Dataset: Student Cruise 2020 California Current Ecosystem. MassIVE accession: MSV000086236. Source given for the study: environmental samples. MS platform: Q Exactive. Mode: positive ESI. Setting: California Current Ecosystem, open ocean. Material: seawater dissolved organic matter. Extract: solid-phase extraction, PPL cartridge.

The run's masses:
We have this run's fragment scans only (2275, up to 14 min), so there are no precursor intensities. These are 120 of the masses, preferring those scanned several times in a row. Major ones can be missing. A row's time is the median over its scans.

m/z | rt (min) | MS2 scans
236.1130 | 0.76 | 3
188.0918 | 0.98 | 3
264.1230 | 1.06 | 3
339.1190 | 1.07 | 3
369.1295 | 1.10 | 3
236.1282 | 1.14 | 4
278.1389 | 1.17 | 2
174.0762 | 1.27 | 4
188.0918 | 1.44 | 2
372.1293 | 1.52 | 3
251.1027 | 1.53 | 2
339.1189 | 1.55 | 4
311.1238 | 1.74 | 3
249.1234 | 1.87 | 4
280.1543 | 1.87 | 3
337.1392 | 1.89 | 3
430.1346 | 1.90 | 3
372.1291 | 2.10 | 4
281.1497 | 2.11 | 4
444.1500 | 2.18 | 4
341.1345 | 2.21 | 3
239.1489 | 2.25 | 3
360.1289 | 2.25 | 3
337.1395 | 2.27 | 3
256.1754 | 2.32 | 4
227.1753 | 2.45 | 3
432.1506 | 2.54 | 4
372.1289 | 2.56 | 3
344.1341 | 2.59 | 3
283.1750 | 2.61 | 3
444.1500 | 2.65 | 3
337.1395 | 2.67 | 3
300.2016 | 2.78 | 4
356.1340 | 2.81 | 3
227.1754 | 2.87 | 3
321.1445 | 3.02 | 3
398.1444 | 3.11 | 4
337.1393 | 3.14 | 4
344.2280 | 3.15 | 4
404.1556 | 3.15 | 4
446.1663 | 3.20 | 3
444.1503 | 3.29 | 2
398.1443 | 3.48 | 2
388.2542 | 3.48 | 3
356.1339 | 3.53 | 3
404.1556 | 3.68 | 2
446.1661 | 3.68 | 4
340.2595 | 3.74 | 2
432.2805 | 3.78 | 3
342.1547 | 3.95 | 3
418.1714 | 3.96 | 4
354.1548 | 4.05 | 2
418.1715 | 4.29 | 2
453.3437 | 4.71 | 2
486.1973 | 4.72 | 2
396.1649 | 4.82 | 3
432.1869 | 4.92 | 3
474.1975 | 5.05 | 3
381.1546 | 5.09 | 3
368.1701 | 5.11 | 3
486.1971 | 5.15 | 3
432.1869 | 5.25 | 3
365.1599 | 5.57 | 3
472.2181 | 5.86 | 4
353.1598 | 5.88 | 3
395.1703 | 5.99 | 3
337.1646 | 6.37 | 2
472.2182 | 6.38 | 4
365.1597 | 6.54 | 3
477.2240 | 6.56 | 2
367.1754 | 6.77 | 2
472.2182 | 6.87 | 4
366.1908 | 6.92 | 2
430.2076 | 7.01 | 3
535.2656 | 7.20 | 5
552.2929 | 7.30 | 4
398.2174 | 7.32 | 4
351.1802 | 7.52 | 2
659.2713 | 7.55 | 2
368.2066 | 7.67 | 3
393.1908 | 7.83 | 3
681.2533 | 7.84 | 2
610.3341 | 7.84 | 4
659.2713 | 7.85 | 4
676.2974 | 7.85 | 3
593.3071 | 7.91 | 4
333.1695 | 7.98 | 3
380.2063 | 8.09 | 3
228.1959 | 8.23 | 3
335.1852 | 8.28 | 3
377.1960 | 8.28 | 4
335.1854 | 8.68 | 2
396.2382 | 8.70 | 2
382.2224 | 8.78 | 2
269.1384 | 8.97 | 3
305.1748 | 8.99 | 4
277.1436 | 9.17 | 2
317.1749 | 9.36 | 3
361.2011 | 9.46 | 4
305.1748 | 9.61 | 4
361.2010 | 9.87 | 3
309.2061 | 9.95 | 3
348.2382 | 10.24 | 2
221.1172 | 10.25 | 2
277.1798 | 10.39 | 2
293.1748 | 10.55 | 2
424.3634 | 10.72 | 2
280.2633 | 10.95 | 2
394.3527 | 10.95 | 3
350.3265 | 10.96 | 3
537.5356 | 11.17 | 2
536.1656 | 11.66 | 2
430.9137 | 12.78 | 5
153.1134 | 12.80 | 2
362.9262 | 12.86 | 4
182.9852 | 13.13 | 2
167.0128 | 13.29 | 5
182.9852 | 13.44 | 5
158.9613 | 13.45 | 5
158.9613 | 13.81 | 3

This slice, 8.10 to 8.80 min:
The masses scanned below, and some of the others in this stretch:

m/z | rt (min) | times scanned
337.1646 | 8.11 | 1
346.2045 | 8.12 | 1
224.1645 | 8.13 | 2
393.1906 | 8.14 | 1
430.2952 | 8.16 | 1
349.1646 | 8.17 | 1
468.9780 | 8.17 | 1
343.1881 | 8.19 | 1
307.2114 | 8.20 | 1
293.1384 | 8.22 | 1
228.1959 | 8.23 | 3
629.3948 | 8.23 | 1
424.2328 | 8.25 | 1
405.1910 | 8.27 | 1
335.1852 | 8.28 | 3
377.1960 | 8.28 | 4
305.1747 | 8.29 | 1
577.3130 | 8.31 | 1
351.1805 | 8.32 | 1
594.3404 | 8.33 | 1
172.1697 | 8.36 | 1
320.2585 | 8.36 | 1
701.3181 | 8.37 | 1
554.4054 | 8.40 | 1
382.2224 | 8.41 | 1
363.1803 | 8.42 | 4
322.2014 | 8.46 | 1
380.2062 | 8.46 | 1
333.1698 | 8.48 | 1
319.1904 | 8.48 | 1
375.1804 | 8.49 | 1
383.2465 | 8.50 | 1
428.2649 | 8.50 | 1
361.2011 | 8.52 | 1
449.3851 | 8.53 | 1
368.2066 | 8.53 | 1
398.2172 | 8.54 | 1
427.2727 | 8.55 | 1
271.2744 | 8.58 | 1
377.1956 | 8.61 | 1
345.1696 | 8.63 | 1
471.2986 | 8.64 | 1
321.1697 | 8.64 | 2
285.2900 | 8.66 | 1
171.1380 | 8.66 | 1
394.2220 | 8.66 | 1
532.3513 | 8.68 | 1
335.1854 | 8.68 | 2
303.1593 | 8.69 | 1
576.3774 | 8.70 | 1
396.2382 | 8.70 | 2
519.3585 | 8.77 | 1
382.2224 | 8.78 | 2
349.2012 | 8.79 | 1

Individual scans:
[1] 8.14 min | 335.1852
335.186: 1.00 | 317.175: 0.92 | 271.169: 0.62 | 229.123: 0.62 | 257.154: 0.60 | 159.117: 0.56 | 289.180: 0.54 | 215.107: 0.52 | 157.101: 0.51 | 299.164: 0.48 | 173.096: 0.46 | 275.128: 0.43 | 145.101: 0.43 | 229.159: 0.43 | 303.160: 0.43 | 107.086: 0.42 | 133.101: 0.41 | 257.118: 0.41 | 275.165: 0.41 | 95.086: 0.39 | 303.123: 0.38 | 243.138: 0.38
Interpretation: The ion is C19H27O5+.
Peak assignments: 95.086 = C7H11+; 107.086 = C8H11+; 133.101 = C10H13+; 145.101 = C11H13+; 157.101 = C12H13+; 159.117 = C12H15+; 173.096 = C12H13O+; 215.107 = C14H15O2+; 229.123 = C15H17O2+; 229.159 = C16H21O+; 243.138 = C16H19O2+ (loss of C3H8O3); 257.118 = C16H17O3+; 271.169 = C18H23O2+ (loss of CH2O2 + H2O); 275.128 = C16H19O4+ (loss of C3H8O); 275.165 = C17H23O3+ (loss of C2H4O2); 289.180 = C18H25O3+ (loss of CH2O2); 299.164 = C19H23O3+ (loss of 2 H2O); 303.160 = C18H23O4+ (loss of CH4O); 335.186 = C19H27O5+ (precursor)

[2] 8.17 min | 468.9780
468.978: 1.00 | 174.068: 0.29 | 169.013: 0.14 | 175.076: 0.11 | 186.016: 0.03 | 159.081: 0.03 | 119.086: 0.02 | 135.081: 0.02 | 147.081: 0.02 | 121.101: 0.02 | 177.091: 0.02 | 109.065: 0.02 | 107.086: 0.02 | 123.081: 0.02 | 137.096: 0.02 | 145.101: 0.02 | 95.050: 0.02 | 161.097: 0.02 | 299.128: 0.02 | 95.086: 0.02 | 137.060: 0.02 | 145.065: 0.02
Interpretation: Small ions: 145.101 C11H13+, 135.081 C9H11O+, 123.081 C8H11O+, 121.101 C9H13+, 119.086 C9H11+, 109.065 C7H9O+, 107.086 C8H11+, 95.086 C7H11+, 95.050 C6H7O+. No formula scored well. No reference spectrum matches.

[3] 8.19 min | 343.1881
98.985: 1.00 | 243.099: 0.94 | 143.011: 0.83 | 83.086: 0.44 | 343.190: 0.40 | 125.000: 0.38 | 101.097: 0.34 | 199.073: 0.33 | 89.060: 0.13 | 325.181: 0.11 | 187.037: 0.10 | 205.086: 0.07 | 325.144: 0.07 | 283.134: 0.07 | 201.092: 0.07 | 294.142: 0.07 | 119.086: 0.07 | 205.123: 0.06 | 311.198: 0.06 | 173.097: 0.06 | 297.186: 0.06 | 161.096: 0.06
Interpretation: [M+H]+ of C14H31O7P; best candidate, uncertain: bis(2-butoxyethyl) 2-hydroxyethyl phosphate, CCCCOCCOP(=O)(OCCO)OCCOCCCC. Likely class: Organic phosphoric acids and derivatives.
Peak assignments: 83.086 = C6H11+; 89.060 = C4H9O2+; 98.985 = H4O4P+; 101.097 = C6H13O+; 119.086 = C9H11+; 125.000 = C2H6O4P+; 143.011 = C2H8O5P+; 161.096 = C11H13O+; 173.097 = C12H13O+; 187.037 = C4H12O6P+; 199.073 = C6H16O5P+; 205.123 = C13H17O2+; 243.099 = C8H20O6P+; 343.190 = C14H32O7P+ (precursor)
Ranked candidates for C14H31O7P [M+H]+: bis(2-butoxyethyl) 2-hydroxyethyl phosphate, CCCCOCCOP(=O)(OCCO)OCCOCCCC: 61%; CCCCOCCOCCOP(=O)(O)OCCOCCCC (in silico): 5%; none of these: 34%

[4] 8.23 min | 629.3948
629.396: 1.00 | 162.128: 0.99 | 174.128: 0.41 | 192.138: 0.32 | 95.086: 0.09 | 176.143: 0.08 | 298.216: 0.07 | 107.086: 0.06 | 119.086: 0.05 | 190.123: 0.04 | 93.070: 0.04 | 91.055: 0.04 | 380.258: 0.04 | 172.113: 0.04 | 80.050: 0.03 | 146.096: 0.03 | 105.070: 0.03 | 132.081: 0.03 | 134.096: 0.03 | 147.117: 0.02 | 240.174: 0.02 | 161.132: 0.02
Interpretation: Small ions: 174.128 C12H16N+, 162.128 C11H16N+, 107.086 C8H11+, 95.086 C7H11+. Formula candidates: C39H53N2O5+, score 0.38. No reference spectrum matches.

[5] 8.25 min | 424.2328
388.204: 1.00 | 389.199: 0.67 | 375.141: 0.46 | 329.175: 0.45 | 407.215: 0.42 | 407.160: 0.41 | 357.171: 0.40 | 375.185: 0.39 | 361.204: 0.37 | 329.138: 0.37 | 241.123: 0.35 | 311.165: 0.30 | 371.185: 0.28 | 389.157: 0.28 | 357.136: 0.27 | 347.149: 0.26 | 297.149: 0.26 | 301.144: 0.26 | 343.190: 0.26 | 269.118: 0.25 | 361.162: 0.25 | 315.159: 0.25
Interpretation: Ion C22H34NO7+, likely [M+NH4]+ of C22H30O7; structure open.

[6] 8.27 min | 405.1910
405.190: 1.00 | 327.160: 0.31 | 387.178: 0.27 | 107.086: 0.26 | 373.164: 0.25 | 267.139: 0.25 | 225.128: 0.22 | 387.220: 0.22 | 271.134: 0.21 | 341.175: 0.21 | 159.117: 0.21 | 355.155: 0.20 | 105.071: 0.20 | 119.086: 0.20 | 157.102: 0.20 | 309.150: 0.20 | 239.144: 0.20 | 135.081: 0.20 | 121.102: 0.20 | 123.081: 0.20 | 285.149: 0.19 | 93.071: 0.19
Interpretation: Ion C22H29O7+, likely [M+H]+ of C22H28O7; structure open.
Peak assignments: 93.071 = C7H9+; 105.071 = C8H9+; 107.086 = C8H11+; 119.086 = C9H11+; 121.102 = C9H13+; 123.081 = C8H11O+; 135.081 = C9H11O+; 157.102 = C12H13+; 159.117 = C12H15+; 225.128 = C16H17O+; 239.144 = C17H19O+; 267.139 = C18H19O2+; 271.134 = C17H19O3+; 285.149 = C18H21O3+; 309.150 = C20H21O3+; 327.160 = C20H23O4+ (loss of C2H6O3); 341.175 = C21H25O4+ (loss of CH2O2 + H2O); 355.155 = C21H23O5+; 405.190 = C22H29O7+ (precursor)

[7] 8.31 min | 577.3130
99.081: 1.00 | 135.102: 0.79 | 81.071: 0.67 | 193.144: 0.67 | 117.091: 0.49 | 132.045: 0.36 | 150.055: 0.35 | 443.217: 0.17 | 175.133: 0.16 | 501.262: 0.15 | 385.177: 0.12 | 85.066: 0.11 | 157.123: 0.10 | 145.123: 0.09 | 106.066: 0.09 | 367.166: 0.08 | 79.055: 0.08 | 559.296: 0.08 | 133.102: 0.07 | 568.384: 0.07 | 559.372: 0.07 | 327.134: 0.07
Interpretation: Small ions: 157.123 C9H17O2+, 145.123 C8H17O2+, 135.102 C6H15O3+, 133.102 C10H13+, 117.091 C6H13O2+, 106.066 C7H8N+, 99.081 C6H11O+, 85.066 C5H9O+, 81.071 C6H9+, 79.055 C6H7+. Formula candidates: C30H45N2O9+, score 0.14. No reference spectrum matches.

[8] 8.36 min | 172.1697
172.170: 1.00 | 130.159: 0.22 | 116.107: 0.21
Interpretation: Ion C10H22NO+, likely [M+H]+ of C10H21NO; structure open. Likely class: Carboxylic acids and derivatives.
Peak assignments: 116.107 = C6H14NO+ (loss of C4H8); 130.159 = C8H20N+ (loss of C2H2O); 172.170 = C10H22NO+ (precursor)
Ranked candidates for C10H21NO [M+H]+: N,N-Dibutylacetamide, CCCCN(CCCC)C(C)=O: 39%; none of these: 61%

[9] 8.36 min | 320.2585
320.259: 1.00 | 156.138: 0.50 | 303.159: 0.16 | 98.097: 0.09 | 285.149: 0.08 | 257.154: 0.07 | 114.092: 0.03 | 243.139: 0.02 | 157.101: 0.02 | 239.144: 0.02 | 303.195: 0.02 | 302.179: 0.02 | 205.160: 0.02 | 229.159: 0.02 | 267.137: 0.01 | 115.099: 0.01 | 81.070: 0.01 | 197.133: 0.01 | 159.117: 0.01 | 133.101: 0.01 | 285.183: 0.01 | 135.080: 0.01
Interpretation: Ion C20H34NO2+, likely [M+H]+ of C20H33NO2; structure open.
Peak assignments: 98.097 = C6H12N+; 114.092 = C6H12NO+; 156.138 = C9H18NO+; 157.101 = C12H13+; 320.259 = C20H34NO2+ (precursor)

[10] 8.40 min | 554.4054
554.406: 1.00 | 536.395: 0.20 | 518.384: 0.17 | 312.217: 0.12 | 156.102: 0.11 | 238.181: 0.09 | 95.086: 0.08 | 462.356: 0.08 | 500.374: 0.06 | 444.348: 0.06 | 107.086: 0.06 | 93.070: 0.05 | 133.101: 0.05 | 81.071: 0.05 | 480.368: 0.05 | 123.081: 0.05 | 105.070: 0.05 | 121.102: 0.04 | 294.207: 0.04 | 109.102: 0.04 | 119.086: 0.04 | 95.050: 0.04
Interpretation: Ion C31H56NO7+, likely [M+H]+ of C31H55NO7; structure open.
Peak assignments: 81.071 = C6H9+; 93.070 = C7H9+; 95.050 = C6H7O+; 95.086 = C7H11+; 105.070 = C8H9+; 107.086 = C8H11+; 109.102 = C8H13+; 119.086 = C9H11+; 121.102 = C9H13+; 123.081 = C8H11O+; 133.101 = C10H13+; 156.102 = C8H14NO2+; 238.181 = C14H24NO2+; 294.207 = C17H28NO3+; 444.348 = C28H46NO3+; 500.374 = C31H50NO4+ (loss of 3 H2O); 536.395 = C31H54NO6+ (loss of H2O); 554.406 = C31H56NO7+ (precursor)

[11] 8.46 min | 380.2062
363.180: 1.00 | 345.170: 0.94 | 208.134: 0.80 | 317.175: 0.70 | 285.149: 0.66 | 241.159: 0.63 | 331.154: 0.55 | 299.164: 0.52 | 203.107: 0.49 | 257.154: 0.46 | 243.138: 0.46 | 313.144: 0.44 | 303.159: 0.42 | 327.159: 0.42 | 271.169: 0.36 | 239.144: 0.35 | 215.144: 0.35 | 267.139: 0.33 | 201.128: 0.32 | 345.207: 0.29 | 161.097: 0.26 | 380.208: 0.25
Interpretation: The ion is C20H30NO6+.
Peak assignments: 161.097 = C11H13O+; 201.128 = C14H17O+; 203.107 = C13H15O2+; 208.134 = C12H18NO2+; 215.144 = C15H19O+; 239.144 = C17H19O+; 241.159 = C17H21O+; 243.138 = C16H19O2+; 257.154 = C17H21O2+; 267.139 = C18H19O2+; 285.149 = C18H21O3+; 299.164 = C19H23O3+; 303.159 = C18H23O4+ (loss of C2H7NO2); 313.144 = C19H21O4+; 317.175 = C19H25O4+ (loss of CH5NO2); 331.154 = C19H23O5+; 345.170 = C20H25O5+ (loss of H2O + NH3); 380.208 = C20H30NO6+ (precursor)

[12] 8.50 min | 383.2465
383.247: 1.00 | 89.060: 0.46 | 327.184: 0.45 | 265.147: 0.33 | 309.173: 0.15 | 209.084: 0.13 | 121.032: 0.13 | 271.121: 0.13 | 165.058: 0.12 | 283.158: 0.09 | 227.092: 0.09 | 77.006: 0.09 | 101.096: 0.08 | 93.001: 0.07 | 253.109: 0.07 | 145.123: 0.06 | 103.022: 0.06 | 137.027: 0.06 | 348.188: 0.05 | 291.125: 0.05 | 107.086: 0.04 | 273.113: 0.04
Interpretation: Ion formula probably C18H39O6S+.
Peak assignments: 77.006 = C2H5OS+; 89.060 = C4H9O2+; 93.001 = C2H5O2S+; 101.096 = C6H13O+; 103.022 = C4H7OS+; 107.086 = C8H11+; 121.032 = C4H9O2S+; 137.027 = C4H9O3S+; 145.123 = C8H17O2+; 165.058 = C6H13O3S+; 209.084 = C8H17O4S+; 271.121 = C10H23O6S+; 283.158 = C12H27O5S+; 309.173 = C14H29O5S+ (loss of C4H10O); 327.184 = C14H31O6S+ (loss of C4H8); 383.247 = C18H39O6S+ (precursor)

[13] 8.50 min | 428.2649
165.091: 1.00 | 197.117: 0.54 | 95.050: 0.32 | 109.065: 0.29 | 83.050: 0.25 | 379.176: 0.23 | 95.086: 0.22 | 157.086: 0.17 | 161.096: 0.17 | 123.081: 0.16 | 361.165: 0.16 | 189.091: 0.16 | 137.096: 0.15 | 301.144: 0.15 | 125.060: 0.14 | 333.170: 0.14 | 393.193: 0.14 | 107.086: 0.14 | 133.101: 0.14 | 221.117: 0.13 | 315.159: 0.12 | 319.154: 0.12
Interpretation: Ion C22H38NO7+, likely [M+H]+ of C22H37NO7; structure open.
Peak assignments: 83.050 = C5H7O+; 95.050 = C6H7O+; 95.086 = C7H11+; 107.086 = C8H11+; 109.065 = C7H9O+; 123.081 = C8H11O+; 125.060 = C7H9O2+; 133.101 = C10H13+; 137.096 = C9H13O+; 157.086 = C8H13O3+; 161.096 = C11H13O+; 165.091 = C10H13O2+; 189.091 = C12H13O2+; 197.117 = C11H17O3+; 221.117 = C13H17O3+; 315.159 = C19H23O4+; 333.170 = C19H25O5+

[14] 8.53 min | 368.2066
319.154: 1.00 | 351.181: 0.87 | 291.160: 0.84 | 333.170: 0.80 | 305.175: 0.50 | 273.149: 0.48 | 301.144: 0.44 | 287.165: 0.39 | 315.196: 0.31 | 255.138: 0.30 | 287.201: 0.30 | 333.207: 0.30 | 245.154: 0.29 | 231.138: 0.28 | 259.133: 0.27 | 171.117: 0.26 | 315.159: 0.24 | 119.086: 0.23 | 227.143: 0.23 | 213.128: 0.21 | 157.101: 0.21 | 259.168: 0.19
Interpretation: Ion C19H30NO6+, likely [M+NH4]+ of C19H26O6; structure open.
Peak assignments: 119.086 = C9H11+; 157.101 = C12H13+; 171.117 = C13H15+; 227.143 = C16H19O+; 245.154 = C16H21O2+; 273.149 = C17H21O3+; 287.165 = C18H23O3+; 291.160 = C17H23O4+ (loss of C2H7NO2); 301.144 = C18H21O4+; 305.175 = C18H25O4+ (loss of CH5NO2); 333.170 = C19H25O5+ (loss of H2O + NH3); 351.181 = C19H27O6+ (loss of NH3)

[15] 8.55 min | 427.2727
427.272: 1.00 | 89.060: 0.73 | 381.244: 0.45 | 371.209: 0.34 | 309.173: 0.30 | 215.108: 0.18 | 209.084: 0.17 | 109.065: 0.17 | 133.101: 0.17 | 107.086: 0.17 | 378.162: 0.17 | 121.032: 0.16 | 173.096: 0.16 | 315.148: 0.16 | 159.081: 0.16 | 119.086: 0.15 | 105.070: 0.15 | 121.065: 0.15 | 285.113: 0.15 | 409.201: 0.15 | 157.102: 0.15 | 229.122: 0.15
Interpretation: Ion C20H43O7S+, likely [M+H]+ of C20H42O7S; structure open. Likely class: Organooxygen compounds. This scan alone may not settle the call.
Peak assignments: 89.060 = C4H9O2+; 105.070 = C8H9+; 107.086 = C8H11+; 109.065 = C7H9O+; 119.086 = C9H11+; 121.032 = C4H9O2S+; 121.065 = C8H9O+; 133.101 = C10H13+; 157.102 = C12H13+; 159.081 = C11H11O+; 173.096 = C12H13O+; 209.084 = C8H17O4S+; 309.173 = C14H29O5S+; 315.148 = C12H27O7S+; 427.272 = C20H43O7S+ (precursor)

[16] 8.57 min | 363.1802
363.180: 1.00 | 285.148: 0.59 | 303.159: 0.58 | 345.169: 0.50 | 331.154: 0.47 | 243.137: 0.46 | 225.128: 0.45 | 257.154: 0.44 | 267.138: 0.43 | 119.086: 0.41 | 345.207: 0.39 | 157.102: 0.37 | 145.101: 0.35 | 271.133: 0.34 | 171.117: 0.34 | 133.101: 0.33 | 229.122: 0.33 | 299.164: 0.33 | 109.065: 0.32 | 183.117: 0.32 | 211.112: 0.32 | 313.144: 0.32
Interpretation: Ion C20H27O6+, likely [M+H]+ of C20H26O6; structure open.
Peak assignments: 109.065 = C7H9O+; 119.086 = C9H11+; 133.101 = C10H13+; 145.101 = C11H13+; 157.102 = C12H13+; 171.117 = C13H15+; 183.117 = C14H15+; 211.112 = C15H15O+; 225.128 = C16H17O+; 257.154 = C17H21O2+; 267.138 = C18H19O2+; 271.133 = C17H19O3+ (loss of C3H8O3); 285.148 = C18H21O3+ (loss of C2H6O3); 303.159 = C18H23O4+ (loss of C2H4O2); 313.144 = C19H21O4+; 331.154 = C19H23O5+ (loss of CH4O); 363.180 = C20H27O6+ (precursor)

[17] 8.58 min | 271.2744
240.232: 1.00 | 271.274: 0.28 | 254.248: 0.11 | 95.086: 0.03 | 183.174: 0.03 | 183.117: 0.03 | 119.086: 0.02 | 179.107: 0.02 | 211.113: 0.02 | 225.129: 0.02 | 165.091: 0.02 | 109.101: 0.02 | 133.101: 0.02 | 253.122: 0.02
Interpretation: [M+H]+ of C16H34N2O; a weak lead is N-[3-(methylamino)propyl]dodecanamide, CCCCCCCCCCCC(=O)NCCCNC or something close to it.
Peak assignments: 240.232 = C15H30NO+ (loss of CH5N); 254.248 = C16H32NO+ (loss of NH3); 271.274 = C16H35N2O+ (precursor)

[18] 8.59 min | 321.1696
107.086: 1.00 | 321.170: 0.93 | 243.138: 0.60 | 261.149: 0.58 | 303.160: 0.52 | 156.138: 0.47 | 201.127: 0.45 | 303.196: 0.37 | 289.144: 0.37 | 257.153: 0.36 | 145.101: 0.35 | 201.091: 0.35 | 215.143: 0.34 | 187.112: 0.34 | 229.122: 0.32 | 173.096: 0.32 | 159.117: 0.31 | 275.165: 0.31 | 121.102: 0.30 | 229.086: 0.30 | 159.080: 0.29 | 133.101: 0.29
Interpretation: Ion C18H25O5+, likely [M+H]+ of C18H24O5; structure open.
Peak assignments: 107.086 = C8H11+; 121.102 = C9H13+; 133.101 = C10H13+; 145.101 = C11H13+; 159.080 = C11H11O+; 159.117 = C12H15+; 173.096 = C12H13O+; 187.112 = C13H15O+; 201.091 = C13H13O2+; 201.127 = C14H17O+; 243.138 = C16H19O2+ (loss of C2H6O3); 261.149 = C16H21O3+ (loss of C2H4O2); 275.165 = C17H23O3+ (loss of CH2O2); 289.144 = C17H21O4+ (loss of CH4O); 303.160 = C18H23O4+ (loss of H2O); 321.170 = C18H25O5+ (precursor)

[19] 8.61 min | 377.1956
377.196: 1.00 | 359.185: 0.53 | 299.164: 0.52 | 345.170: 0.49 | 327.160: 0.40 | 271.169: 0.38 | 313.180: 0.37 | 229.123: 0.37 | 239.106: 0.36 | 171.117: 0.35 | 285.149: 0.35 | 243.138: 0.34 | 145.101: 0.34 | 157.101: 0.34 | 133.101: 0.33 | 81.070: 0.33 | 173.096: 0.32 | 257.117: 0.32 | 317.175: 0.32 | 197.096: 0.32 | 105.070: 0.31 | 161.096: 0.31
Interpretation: Ion C21H29O6+, likely [M+H]+ of C21H28O6; structure open. Likely class: Prenol lipids.
Peak assignments: 81.070 = C6H9+; 105.070 = C8H9+; 133.101 = C10H13+; 145.101 = C11H13+; 157.101 = C12H13+; 161.096 = C11H13O+; 171.117 = C13H15+; 173.096 = C12H13O+; 197.096 = C14H13O+; 229.123 = C15H17O2+; 257.117 = C16H17O3+; 285.149 = C18H21O3+ (loss of C3H8O3); 299.164 = C19H23O3+ (loss of C2H6O3); 317.175 = C19H25O4+ (loss of C2H4O2); 327.160 = C20H23O4+; 345.170 = C20H25O5+ (loss of CH4O); 359.185 = C21H27O5+ (loss of H2O); 377.196 = C21H29O6+ (precursor)

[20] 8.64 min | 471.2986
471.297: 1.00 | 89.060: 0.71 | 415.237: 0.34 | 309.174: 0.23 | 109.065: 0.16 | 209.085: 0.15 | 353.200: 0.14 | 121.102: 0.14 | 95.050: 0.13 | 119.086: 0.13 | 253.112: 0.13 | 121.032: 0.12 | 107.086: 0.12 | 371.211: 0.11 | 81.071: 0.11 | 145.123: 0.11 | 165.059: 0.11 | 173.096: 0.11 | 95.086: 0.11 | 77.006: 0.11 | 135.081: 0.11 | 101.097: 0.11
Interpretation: Mass differences fit C4H8 to 415.237. Small ions: 145.123 C8H17O2+, 135.081 C9H11O+, 121.102 C9H13+, 119.086 C9H11+, 109.065 C7H9O+, 107.086 C8H11+, 101.097 C6H13O+, 95.086 C7H11+, 95.050 C6H7O+, 89.060 C4H9O2+, 81.071 C6H9+. Formula candidates: C22H47O8S+, score 0.14. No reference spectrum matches.

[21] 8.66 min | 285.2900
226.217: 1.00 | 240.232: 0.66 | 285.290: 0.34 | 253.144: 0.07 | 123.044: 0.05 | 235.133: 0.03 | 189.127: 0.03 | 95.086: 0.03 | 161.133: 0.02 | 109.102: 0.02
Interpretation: Ion C17H37N2O+, likely [M+H]+ of C17H36N2O; structure open.
Peak assignments: 226.217 = C14H28NO+ (loss of C3H9N); 240.232 = C15H30NO+ (loss of C2H7N); 285.290 = C17H37N2O+ (precursor)
Ranked candidates for C17H36N2O [M+H]+: N-[3-(Dimethylamino)propyl]dodecanamide, CCCCCCCCCCCC(=O)NCCCN(C)C: 17%; none of these: 83%

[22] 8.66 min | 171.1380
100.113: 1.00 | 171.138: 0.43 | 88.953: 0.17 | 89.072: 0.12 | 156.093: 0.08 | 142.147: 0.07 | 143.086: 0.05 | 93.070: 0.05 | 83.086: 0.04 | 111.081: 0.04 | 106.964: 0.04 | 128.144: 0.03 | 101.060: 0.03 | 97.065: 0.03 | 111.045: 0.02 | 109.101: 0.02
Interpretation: Ion C10H19O2+, likely [M+H]+ of C10H18O2; structure open. Some main peaks are unassigned, so the spectrum may be mixed.

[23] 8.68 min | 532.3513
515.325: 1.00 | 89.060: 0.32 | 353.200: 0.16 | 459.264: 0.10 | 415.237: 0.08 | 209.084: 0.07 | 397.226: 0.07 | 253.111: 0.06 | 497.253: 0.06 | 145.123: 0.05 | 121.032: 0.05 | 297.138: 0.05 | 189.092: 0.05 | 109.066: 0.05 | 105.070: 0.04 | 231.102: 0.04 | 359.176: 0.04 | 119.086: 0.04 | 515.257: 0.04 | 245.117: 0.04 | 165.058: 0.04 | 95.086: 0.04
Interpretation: Ion formula probably C24H54NO9S+.
Peak assignments: 89.060 = C4H9O2+; 95.086 = C7H11+; 105.070 = C8H9+; 109.066 = C7H9O+; 119.086 = C9H11+; 121.032 = C4H9O2S+; 145.123 = C8H17O2+; 189.092 = C12H13O2+; 231.102 = C14H15O3+; 245.117 = C15H17O3+; 253.111 = C10H21O5S+; 415.237 = C18H39O8S+; 459.264 = C20H43O9S+ (loss of C4H11N); 515.325 = C24H51O9S+ (loss of NH3)

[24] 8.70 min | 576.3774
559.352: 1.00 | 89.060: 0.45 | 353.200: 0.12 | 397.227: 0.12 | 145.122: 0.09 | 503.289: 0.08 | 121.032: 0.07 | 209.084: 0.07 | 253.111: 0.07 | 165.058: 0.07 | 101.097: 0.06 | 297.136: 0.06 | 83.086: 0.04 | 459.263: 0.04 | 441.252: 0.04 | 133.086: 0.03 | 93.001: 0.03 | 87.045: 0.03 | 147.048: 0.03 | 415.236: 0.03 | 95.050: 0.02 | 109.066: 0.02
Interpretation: Ion C26H58NO10S+, likely [M+NH4]+ of C26H54O10S; structure open.
Peak assignments: 83.086 = C6H11+; 89.060 = C4H9O2+; 101.097 = C6H13O+; 121.032 = C4H9O2S+; 145.122 = C8H17O2+; 165.058 = C6H13O3S+; 459.263 = C20H43O9S+; 503.289 = C22H47O10S+ (loss of C4H11N); 559.352 = C26H55O10S+ (loss of NH3)

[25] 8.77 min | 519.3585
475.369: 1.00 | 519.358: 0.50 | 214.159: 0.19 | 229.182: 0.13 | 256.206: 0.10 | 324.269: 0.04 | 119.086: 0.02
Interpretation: Ion C33H47N2O3+, likely [M+H]+ of C33H46N2O3; structure open.
Peak assignments: 214.159 = C15H20N+; 229.182 = C16H23N+•; 256.206 = C18H26N+; 324.269 = C23H34N+; 475.369 = C32H47N2O+ (loss of CO2); 519.358 = C33H47N2O3+ (precursor)

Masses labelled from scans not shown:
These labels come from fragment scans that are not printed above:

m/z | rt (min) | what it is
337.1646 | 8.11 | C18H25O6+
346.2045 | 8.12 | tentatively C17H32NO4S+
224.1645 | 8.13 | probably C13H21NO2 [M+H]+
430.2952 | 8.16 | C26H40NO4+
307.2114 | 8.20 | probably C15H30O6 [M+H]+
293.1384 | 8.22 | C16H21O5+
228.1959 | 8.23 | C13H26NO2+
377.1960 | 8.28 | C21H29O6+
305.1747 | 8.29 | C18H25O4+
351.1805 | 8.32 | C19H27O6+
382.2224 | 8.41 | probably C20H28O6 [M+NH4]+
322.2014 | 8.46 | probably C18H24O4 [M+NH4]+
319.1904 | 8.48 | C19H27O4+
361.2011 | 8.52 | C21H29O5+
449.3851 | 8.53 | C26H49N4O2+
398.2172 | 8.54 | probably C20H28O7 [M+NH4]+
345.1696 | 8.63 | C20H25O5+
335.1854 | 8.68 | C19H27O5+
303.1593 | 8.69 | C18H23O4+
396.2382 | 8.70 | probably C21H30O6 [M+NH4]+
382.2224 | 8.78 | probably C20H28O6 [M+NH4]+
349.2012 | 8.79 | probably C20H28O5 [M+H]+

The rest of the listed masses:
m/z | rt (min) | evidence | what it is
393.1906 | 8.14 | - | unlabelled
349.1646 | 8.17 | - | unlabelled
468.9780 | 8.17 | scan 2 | unlabelled
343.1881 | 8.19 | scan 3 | tentatively bis(2-butoxyethyl) 2-hydroxyethyl phosphate, C14H31O7P [M+H]+, usually a lab contaminant
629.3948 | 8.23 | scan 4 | unlabelled
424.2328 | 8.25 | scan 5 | probably C22H30O7 [M+NH4]+
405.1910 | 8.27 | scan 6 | probably C22H28O7 [M+H]+
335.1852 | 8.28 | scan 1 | C19H27O5+
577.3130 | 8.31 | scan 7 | unlabelled
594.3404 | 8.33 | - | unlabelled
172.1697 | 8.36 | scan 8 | probably C10H21NO [M+H]+
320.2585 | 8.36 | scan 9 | probably C20H33NO2 [M+H]+
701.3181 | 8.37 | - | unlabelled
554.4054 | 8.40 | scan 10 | probably C31H55NO7 [M+H]+
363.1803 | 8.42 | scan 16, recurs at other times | probably C20H26O6 [M+H]+ (perhaps background, or a peak's tail)
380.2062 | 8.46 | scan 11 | C20H30NO6+
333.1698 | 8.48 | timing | probably [M+H-H2O]+ of the molecule that gives 368.2066 (C19H26O6)
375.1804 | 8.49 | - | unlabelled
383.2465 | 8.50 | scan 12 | tentatively C18H39O6S+
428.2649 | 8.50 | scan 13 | probably C22H37NO7 [M+H]+
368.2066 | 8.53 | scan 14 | probably C19H26O6 [M+NH4]+
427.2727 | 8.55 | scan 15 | probably C20H42O7S [M+H]+
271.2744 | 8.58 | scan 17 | tentatively N-[3-(methylamino)propyl]dodecanamide or an isomer, C16H34N2O [M+H]+, usually a lab contaminant
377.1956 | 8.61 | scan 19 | probably C21H28O6 [M+H]+
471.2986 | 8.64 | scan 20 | unlabelled
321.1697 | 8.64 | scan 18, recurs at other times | probably C18H24O5 [M+H]+ (perhaps background, or a peak's tail)
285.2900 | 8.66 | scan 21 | probably C17H36N2O [M+H]+
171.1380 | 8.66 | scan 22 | probably C10H18O2 [M+H]+ (the spectrum may be mixed)
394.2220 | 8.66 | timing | probably [M+NH4]+ of the molecule that gives 377.1956 (C21H28O6)
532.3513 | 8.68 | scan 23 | tentatively C24H54NO9S+
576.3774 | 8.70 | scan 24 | probably C26H54O10S [M+NH4]+
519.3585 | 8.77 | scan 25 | probably C33H46N2O3 [M+H]+

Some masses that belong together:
- At 8.53 min, 2 masses probably come from one molecule, C19H26O6: 368.2066 [M+NH4]+ and 333.1698 [M+H-H2O]+.
- At 8.61 min, 2 masses probably come from one molecule, C21H28O6: 377.1956 [M+H]+ and 394.2220 [M+NH4]+.